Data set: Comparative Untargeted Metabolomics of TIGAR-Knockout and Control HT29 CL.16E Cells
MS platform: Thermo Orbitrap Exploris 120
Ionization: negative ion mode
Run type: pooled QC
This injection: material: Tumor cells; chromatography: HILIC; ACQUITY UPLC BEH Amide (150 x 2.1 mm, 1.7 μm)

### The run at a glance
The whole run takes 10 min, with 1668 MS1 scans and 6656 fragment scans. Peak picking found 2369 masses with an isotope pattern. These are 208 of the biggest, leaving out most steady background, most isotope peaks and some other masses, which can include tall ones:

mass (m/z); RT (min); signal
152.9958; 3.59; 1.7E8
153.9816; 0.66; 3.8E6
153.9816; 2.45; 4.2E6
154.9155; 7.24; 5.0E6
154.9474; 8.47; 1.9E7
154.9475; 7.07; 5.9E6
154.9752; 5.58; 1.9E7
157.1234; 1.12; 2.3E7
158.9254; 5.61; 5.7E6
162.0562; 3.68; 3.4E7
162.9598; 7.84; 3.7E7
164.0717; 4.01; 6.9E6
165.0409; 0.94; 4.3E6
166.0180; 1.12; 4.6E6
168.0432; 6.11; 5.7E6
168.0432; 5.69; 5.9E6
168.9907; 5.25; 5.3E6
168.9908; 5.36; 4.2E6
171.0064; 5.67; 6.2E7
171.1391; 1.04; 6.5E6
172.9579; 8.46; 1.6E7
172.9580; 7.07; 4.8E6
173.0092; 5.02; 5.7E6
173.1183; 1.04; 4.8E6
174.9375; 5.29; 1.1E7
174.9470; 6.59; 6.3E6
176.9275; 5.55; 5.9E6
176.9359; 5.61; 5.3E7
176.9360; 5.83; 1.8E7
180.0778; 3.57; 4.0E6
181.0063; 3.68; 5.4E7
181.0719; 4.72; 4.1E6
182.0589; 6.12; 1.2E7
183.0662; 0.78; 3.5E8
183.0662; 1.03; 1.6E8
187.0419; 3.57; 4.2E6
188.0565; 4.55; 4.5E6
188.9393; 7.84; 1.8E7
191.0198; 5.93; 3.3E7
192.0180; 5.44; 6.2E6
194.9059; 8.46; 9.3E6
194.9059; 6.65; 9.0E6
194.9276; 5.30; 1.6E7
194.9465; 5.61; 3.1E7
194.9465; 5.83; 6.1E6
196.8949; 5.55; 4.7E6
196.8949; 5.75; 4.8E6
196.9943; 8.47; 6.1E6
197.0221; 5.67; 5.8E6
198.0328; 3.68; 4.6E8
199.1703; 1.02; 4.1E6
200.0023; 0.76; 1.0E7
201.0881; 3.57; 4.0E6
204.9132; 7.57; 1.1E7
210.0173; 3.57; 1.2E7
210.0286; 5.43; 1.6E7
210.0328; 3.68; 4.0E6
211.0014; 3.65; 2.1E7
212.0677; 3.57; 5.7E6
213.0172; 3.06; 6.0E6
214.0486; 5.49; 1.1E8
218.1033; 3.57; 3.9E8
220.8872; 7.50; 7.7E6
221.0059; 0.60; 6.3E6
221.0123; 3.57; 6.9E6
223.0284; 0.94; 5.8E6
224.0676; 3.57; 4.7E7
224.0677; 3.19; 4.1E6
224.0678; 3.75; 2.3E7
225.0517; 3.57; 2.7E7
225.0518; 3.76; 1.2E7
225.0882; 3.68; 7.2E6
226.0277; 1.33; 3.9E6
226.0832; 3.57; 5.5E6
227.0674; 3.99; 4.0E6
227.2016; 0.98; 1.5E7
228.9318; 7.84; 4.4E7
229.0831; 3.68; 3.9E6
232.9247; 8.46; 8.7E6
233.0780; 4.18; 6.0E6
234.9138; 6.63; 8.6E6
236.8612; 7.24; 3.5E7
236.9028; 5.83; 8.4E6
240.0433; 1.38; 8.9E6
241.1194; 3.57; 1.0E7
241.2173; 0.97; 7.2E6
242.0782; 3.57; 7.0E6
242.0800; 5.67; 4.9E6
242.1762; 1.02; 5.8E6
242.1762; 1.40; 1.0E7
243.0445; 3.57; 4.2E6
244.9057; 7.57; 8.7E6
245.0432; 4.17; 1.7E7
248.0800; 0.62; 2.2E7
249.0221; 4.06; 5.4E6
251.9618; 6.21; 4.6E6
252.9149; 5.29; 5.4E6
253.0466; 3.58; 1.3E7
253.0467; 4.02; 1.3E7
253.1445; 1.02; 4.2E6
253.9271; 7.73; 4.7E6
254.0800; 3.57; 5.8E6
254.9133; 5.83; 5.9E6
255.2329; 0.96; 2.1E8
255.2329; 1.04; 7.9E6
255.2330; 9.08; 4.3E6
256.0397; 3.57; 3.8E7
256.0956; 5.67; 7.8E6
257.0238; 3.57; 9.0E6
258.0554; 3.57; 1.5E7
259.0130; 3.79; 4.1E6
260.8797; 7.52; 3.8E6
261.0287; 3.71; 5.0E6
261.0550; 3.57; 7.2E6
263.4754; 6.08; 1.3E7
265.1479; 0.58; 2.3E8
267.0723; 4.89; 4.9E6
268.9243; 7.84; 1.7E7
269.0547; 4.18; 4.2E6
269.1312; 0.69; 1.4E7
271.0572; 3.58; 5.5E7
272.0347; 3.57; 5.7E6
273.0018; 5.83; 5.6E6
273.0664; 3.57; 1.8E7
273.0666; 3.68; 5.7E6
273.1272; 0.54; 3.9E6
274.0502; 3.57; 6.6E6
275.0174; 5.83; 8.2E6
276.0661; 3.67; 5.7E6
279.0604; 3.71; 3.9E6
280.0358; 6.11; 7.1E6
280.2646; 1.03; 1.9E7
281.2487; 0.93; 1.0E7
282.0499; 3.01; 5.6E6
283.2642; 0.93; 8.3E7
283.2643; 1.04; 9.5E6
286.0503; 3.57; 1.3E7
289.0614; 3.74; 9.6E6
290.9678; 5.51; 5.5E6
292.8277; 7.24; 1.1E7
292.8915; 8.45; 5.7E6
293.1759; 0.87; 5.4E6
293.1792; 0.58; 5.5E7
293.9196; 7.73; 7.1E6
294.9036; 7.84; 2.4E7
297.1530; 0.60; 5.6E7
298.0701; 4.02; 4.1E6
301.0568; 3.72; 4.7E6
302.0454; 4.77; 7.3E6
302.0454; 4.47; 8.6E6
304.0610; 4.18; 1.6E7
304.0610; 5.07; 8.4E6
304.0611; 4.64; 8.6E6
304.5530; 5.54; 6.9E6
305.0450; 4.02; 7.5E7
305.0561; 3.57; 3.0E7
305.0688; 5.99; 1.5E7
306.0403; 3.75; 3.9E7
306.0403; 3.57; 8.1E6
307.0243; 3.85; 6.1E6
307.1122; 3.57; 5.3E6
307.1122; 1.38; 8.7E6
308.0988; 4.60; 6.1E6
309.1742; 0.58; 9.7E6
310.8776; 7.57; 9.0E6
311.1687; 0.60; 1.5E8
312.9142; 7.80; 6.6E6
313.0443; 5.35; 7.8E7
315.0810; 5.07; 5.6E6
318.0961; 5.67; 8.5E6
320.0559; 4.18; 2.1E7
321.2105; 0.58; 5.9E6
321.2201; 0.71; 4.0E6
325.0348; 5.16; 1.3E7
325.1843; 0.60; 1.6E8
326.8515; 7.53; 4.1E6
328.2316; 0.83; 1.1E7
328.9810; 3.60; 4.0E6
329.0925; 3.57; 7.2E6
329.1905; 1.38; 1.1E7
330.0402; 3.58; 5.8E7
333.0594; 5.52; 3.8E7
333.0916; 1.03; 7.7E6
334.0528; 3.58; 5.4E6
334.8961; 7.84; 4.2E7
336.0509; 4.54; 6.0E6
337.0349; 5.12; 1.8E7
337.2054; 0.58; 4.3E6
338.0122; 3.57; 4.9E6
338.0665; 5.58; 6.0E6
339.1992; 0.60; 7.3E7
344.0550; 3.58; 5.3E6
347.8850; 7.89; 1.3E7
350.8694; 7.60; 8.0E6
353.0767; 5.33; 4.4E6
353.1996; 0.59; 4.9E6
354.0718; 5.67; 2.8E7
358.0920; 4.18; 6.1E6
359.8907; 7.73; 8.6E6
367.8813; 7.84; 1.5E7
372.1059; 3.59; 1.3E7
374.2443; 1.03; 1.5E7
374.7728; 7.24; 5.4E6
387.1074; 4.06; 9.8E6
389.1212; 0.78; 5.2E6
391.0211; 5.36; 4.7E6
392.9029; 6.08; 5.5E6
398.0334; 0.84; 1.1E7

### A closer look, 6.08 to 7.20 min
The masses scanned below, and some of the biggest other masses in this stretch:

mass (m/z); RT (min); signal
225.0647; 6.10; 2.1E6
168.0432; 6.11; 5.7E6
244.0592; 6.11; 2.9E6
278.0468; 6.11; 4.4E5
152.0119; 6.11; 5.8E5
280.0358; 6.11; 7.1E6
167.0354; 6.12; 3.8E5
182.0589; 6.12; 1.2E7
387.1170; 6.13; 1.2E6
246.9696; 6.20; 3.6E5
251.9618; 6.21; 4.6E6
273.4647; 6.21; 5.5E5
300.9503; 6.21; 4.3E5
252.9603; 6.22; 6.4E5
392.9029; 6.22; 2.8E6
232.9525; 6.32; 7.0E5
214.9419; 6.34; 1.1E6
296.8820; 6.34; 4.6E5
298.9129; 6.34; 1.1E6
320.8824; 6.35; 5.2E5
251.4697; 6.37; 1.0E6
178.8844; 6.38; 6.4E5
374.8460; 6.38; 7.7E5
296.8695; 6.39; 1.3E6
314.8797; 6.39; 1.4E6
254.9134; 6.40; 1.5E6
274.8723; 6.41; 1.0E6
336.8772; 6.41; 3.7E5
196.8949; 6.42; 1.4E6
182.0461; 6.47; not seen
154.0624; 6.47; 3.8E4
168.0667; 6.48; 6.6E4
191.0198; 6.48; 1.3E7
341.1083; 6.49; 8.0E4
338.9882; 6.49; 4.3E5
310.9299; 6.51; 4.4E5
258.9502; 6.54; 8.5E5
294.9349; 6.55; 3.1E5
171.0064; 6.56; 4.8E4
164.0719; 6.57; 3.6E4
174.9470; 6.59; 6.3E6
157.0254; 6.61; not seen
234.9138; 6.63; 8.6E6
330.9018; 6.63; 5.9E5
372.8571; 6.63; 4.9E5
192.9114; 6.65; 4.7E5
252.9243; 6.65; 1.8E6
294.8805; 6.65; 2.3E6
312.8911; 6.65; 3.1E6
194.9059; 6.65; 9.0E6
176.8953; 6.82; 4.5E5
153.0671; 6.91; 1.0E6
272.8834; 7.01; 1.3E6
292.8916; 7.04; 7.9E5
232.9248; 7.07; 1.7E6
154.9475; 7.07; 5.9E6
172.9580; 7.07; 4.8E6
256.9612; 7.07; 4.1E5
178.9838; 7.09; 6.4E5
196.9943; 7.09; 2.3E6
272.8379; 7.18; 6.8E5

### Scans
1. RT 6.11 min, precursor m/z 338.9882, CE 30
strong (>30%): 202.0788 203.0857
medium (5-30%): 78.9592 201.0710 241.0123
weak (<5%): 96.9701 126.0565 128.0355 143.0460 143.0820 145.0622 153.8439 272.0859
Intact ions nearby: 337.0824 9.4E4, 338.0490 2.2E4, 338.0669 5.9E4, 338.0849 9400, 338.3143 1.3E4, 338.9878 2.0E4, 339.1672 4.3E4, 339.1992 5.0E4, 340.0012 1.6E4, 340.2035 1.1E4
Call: Best ion formula, uncertain: C6H13O12P2-. Much of the strong signal is not assigned to this ion. The spectrum may be mixed.

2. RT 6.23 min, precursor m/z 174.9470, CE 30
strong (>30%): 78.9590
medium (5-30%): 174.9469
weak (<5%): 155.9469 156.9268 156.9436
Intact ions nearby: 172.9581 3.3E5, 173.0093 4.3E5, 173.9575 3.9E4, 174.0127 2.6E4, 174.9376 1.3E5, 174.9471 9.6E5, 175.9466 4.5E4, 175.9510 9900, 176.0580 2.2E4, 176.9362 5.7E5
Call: Likely inorganic or metal-containing ion. Confidence 0.80.

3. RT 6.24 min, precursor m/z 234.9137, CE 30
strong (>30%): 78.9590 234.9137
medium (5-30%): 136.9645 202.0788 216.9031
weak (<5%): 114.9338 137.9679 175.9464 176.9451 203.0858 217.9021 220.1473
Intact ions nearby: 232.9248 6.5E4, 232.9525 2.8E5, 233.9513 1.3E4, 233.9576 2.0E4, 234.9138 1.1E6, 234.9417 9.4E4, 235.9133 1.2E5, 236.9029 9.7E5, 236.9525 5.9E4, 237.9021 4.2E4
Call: Likely inorganic or metal-containing ion. Confidence 0.80.

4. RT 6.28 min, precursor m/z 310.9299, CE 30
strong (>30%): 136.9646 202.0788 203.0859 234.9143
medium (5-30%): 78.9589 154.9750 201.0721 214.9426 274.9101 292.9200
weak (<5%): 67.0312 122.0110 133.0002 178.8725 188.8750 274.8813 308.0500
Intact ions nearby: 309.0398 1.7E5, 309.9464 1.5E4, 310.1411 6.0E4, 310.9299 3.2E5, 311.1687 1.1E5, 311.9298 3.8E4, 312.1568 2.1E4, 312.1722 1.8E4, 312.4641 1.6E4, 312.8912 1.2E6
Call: Likely inorganic or metal-containing ion. Confidence 0.80.

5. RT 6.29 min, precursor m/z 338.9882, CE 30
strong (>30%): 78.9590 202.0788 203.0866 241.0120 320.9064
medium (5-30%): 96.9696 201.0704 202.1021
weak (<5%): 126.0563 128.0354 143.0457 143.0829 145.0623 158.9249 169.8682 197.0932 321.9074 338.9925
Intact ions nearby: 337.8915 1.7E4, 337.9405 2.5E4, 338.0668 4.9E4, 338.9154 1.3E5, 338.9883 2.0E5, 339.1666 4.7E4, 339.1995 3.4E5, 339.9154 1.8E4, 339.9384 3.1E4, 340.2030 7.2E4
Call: Composition C6H13O12P2-; not identified further. This scan alone may not settle the call. The spectrum may be mixed.

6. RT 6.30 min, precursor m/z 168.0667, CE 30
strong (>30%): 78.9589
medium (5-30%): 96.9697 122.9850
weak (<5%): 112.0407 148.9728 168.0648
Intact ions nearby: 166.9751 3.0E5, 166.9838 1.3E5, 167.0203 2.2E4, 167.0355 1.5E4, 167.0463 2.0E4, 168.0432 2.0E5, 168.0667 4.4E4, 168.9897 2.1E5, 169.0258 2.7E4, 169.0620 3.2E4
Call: Likely inorganic or metal-containing ion. Confidence 0.80. The spectrum may be mixed.

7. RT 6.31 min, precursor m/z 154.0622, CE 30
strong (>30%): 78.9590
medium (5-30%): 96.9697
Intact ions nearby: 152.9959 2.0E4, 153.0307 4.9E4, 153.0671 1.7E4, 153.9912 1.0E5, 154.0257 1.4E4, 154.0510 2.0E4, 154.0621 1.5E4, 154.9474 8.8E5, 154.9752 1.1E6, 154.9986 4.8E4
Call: Best ion formula, uncertain: C6H8N3O2-. Much of the strong signal is not assigned to this ion. The spectrum may be mixed.

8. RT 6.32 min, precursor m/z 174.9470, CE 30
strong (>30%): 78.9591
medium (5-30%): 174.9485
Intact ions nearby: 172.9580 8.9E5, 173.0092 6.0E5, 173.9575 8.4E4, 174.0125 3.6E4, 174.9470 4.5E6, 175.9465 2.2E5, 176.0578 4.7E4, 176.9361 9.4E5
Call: Best ion formula, uncertain: C3HN2O3P2-. May be an in-source fragment.

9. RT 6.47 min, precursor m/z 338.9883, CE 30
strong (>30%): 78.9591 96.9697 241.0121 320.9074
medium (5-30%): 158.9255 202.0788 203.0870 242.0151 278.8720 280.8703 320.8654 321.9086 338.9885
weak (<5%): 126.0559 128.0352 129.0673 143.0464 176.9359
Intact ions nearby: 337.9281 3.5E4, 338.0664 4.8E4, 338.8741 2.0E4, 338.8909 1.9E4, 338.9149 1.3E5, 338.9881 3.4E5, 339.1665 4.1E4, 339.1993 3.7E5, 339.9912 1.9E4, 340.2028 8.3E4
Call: Composition C6H13O12P2-; not identified further. Confidence 0.99.
Peak assignments: 338.9885 = C6H13O12P2- (precursor); 241.0121 = C6H10O8P- (H3PO4 lost); 96.9697 = H2O4P-; 78.9591 = O3P-

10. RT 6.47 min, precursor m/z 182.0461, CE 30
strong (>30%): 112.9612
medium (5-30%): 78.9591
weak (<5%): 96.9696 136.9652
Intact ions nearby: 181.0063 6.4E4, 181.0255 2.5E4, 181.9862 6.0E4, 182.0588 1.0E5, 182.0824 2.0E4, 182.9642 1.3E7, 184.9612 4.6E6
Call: Best ion formula, uncertain: C8H8NO4-. This ion alone may not settle the call. Much of the strong signal is not assigned to this ion.

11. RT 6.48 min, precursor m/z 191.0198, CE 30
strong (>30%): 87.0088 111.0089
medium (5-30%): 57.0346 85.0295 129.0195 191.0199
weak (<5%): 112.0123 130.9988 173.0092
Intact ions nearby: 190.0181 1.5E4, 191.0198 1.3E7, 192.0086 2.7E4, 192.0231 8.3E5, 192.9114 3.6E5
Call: C6H8O7, seen as [M-H]-. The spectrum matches Citric acid, O=C(O)CC(O)(CC(=O)O)C(=O)O (MSI level 2).
Peak assignments: 191.0199 = C6H7O7- (precursor); 173.0092 = C6H5O6- (H2O lost); 130.9988 = C4H3O5- (*C(O)(CC(=O)O)C(=O)O); 129.0195 = C5H5O4- (CH2O3 lost); 111.0089 = C5H3O3- (CH4O4 lost); 87.0088 = C3H3O3-; 85.0295 = C4H5O2-; 57.0346 = C3H5O-

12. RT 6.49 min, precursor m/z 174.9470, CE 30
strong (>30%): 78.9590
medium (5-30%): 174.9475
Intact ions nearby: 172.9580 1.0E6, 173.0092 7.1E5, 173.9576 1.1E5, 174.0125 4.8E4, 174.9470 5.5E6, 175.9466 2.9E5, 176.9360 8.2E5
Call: Likely inorganic or metal-containing ion. Confidence 0.80.

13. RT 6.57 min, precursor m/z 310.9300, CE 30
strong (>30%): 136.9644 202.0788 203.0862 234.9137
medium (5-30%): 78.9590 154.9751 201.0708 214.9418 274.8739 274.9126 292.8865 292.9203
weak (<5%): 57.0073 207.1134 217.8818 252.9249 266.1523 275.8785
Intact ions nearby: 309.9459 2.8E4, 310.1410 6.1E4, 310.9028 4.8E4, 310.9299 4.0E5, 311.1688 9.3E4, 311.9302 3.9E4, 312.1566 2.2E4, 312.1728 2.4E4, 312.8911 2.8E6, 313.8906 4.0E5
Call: Likely inorganic or metal-containing ion. Confidence 0.80.

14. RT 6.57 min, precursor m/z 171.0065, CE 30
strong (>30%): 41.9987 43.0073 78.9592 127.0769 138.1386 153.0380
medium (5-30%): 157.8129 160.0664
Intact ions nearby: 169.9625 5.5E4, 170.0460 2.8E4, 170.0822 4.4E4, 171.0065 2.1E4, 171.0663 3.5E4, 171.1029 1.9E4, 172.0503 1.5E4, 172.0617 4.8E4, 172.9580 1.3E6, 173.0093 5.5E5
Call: Tentatively Glycerol 3-phosphate, O=P(O)(O)OCC(O)CO (C3H9O6P, [M-H]-). Much of the strong signal is not assigned to this ion. The spectrum may be mixed.

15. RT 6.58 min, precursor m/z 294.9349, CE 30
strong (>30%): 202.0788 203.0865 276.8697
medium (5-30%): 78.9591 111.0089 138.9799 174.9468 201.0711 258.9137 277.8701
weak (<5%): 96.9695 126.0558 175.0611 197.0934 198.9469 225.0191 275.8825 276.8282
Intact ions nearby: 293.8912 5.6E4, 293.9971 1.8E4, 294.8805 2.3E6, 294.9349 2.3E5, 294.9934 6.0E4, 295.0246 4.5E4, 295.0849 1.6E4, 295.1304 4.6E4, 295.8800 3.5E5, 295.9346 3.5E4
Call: Not annotated. The spectrum may be mixed.

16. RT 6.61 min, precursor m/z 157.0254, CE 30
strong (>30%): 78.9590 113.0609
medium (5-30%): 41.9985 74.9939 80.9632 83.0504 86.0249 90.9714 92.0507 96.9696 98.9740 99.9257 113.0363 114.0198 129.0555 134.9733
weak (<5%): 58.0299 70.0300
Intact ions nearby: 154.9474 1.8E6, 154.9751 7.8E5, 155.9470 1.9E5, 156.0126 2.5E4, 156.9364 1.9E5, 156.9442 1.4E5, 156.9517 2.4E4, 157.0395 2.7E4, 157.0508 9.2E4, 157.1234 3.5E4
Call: Best ion formula, uncertain: C5H5N2O4-.

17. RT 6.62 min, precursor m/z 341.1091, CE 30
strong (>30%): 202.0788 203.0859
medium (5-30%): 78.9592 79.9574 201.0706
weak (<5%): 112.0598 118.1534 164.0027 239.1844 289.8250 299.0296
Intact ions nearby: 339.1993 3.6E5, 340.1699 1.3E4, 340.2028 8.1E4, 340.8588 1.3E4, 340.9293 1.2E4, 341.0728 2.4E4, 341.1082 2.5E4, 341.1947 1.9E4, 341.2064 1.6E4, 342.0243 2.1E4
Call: Candidate ion formulas, none certain: C15H22N2O3PS- 0.49. The spectrum may be mixed.

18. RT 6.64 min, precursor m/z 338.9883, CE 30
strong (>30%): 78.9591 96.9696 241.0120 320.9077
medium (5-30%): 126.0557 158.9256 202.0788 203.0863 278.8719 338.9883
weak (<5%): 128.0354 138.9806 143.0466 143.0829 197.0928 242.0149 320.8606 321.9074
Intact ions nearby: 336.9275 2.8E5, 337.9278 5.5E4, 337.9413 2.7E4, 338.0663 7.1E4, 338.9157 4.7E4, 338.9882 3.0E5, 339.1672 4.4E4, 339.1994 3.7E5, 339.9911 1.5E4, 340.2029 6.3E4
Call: Composition C6H13O12P2-; not identified further. This scan alone may not settle the call. Confidence 0.92. The spectrum may be mixed.
Peak assignments: 338.9883 = C6H13O12P2- (precursor); 241.0120 = C6H10O8P- (H3PO4 lost); 96.9696 = H2O4P-; 78.9591 = O3P-

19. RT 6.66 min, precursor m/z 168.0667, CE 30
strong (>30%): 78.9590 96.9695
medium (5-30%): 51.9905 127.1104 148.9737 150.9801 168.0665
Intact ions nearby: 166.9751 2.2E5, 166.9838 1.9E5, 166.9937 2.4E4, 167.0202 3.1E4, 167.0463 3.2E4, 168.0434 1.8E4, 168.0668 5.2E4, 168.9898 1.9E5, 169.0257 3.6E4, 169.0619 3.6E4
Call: Likely inorganic or metal-containing ion. Confidence 0.80.

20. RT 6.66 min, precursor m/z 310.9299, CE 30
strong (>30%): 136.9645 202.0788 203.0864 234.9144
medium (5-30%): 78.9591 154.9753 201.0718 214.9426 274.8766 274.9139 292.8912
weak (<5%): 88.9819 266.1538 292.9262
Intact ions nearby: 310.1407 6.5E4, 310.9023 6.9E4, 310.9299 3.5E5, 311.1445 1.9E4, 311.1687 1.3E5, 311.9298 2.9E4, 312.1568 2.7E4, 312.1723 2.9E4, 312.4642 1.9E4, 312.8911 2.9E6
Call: Likely inorganic or metal-containing ion. Confidence 0.80.

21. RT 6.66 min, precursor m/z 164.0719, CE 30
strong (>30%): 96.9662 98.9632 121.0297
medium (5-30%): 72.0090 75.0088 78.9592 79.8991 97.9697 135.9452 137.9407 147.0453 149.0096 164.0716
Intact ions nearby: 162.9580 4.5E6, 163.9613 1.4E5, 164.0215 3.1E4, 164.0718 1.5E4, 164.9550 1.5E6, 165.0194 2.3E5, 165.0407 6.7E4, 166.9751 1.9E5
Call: Tentatively Phenylalanine, NC(Cc1ccccc1)C(=O)O (C9H11NO2, [M-H]-). The spectrum may be mixed.

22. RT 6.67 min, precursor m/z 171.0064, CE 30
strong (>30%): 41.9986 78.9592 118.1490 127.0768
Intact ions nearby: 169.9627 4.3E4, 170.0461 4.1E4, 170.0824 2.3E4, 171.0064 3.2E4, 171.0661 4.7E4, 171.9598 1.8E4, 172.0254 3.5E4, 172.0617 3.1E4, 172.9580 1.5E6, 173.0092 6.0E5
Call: C3H8O6P-; most likely C3H9O6P as [M-H]-. No structure assigned. Much of the strong signal is not assigned to this ion. The spectrum may be mixed.

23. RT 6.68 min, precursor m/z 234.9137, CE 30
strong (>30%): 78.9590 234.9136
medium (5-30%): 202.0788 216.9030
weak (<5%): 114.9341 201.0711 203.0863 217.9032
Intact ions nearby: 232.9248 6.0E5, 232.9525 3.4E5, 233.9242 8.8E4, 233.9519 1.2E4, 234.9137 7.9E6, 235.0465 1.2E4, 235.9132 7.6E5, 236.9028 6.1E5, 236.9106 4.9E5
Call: Likely inorganic or metal-containing ion. Confidence 0.80.

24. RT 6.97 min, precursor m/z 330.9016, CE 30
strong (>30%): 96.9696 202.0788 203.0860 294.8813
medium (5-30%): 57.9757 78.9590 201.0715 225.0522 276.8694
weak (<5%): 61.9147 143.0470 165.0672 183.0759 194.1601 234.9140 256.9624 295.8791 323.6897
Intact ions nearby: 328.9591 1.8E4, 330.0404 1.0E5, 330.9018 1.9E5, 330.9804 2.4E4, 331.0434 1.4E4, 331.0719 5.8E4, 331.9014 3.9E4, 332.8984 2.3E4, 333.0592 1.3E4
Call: Neutral losses: 2 H2O to 294.8813, 3 H2O to 276.8694.

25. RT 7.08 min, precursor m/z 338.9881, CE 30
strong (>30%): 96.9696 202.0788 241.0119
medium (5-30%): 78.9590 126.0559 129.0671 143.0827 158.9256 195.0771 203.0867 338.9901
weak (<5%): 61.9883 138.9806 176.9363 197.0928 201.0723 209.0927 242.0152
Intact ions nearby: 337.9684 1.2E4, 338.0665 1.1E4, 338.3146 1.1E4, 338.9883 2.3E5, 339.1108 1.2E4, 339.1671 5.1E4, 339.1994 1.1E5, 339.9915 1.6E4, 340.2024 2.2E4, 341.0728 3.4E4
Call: Neutral losses: H3PO4 to 241.0119. Small ions: 129.0671 C5H9N2O2-, 126.0559 C6H8NO2-.

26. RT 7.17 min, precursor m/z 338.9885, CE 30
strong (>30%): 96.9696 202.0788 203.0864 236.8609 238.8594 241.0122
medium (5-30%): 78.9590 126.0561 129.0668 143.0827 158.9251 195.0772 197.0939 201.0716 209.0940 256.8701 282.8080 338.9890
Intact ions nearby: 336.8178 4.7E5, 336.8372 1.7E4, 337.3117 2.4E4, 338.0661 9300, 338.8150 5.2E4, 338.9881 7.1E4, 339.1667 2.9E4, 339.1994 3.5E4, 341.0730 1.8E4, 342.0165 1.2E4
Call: Best ion formula, uncertain: C6H13O12P2-. This spectrum alone may not be enough to confirm it. The spectrum may be mixed.

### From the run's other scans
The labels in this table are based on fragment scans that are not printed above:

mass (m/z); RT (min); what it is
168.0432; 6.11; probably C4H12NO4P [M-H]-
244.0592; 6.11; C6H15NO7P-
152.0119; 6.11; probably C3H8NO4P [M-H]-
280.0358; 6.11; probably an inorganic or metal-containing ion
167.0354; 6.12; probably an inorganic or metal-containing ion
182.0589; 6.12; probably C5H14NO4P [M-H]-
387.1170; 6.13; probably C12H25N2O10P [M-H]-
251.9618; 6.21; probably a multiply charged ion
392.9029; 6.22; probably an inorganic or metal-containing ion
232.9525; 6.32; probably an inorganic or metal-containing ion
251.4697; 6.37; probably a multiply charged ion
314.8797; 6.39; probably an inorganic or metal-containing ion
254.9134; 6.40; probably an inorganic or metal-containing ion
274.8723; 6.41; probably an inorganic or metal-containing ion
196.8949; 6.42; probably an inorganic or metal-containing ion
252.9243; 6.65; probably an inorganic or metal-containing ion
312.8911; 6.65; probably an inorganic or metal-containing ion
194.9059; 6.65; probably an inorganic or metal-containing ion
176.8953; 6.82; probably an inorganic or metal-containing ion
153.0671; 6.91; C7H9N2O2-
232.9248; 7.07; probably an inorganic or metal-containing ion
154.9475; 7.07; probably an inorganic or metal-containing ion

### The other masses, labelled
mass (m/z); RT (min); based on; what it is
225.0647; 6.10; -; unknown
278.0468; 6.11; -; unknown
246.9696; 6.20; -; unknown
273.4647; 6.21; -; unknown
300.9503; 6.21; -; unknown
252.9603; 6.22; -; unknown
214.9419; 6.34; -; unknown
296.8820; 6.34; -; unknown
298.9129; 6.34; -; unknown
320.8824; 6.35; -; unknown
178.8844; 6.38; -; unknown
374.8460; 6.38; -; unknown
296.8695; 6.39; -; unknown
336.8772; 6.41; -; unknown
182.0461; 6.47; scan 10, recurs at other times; tentatively C8H8NO4- (the spectrum may be mixed) (not in the survey scan, so doubtful) (perhaps background, or a peak's tail)
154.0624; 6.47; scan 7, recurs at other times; tentatively C6H8N3O2- (the spectrum may be mixed) (perhaps background, or a peak's tail)
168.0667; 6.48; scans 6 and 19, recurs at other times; probably an inorganic or metal-containing ion (perhaps background, or a peak's tail)
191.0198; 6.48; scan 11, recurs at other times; putatively Citric acid, C6H8O7 [M-H]- (perhaps background, or a peak's tail)
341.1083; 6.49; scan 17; unknown
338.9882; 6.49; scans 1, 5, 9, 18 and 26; tentatively C6H13O12P2- (the spectrum may be mixed)
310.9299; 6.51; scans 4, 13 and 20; probably an inorganic or metal-containing ion
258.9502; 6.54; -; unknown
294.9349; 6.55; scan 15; unknown
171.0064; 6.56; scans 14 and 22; tentatively Glycerol 3-phosphate, C3H9O6P [M-H]- (the spectrum may be mixed)
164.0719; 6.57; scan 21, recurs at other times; tentatively Phenylalanine, C9H11NO2 [M-H]- (the spectrum may be mixed) (perhaps background, or a peak's tail)
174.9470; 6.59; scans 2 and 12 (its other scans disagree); probably an inorganic or metal-containing ion
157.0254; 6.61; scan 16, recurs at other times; tentatively C5H5N2O4- (not in the survey scan, so doubtful) (perhaps background, or a peak's tail)
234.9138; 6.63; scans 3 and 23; probably an inorganic or metal-containing ion
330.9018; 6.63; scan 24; unknown
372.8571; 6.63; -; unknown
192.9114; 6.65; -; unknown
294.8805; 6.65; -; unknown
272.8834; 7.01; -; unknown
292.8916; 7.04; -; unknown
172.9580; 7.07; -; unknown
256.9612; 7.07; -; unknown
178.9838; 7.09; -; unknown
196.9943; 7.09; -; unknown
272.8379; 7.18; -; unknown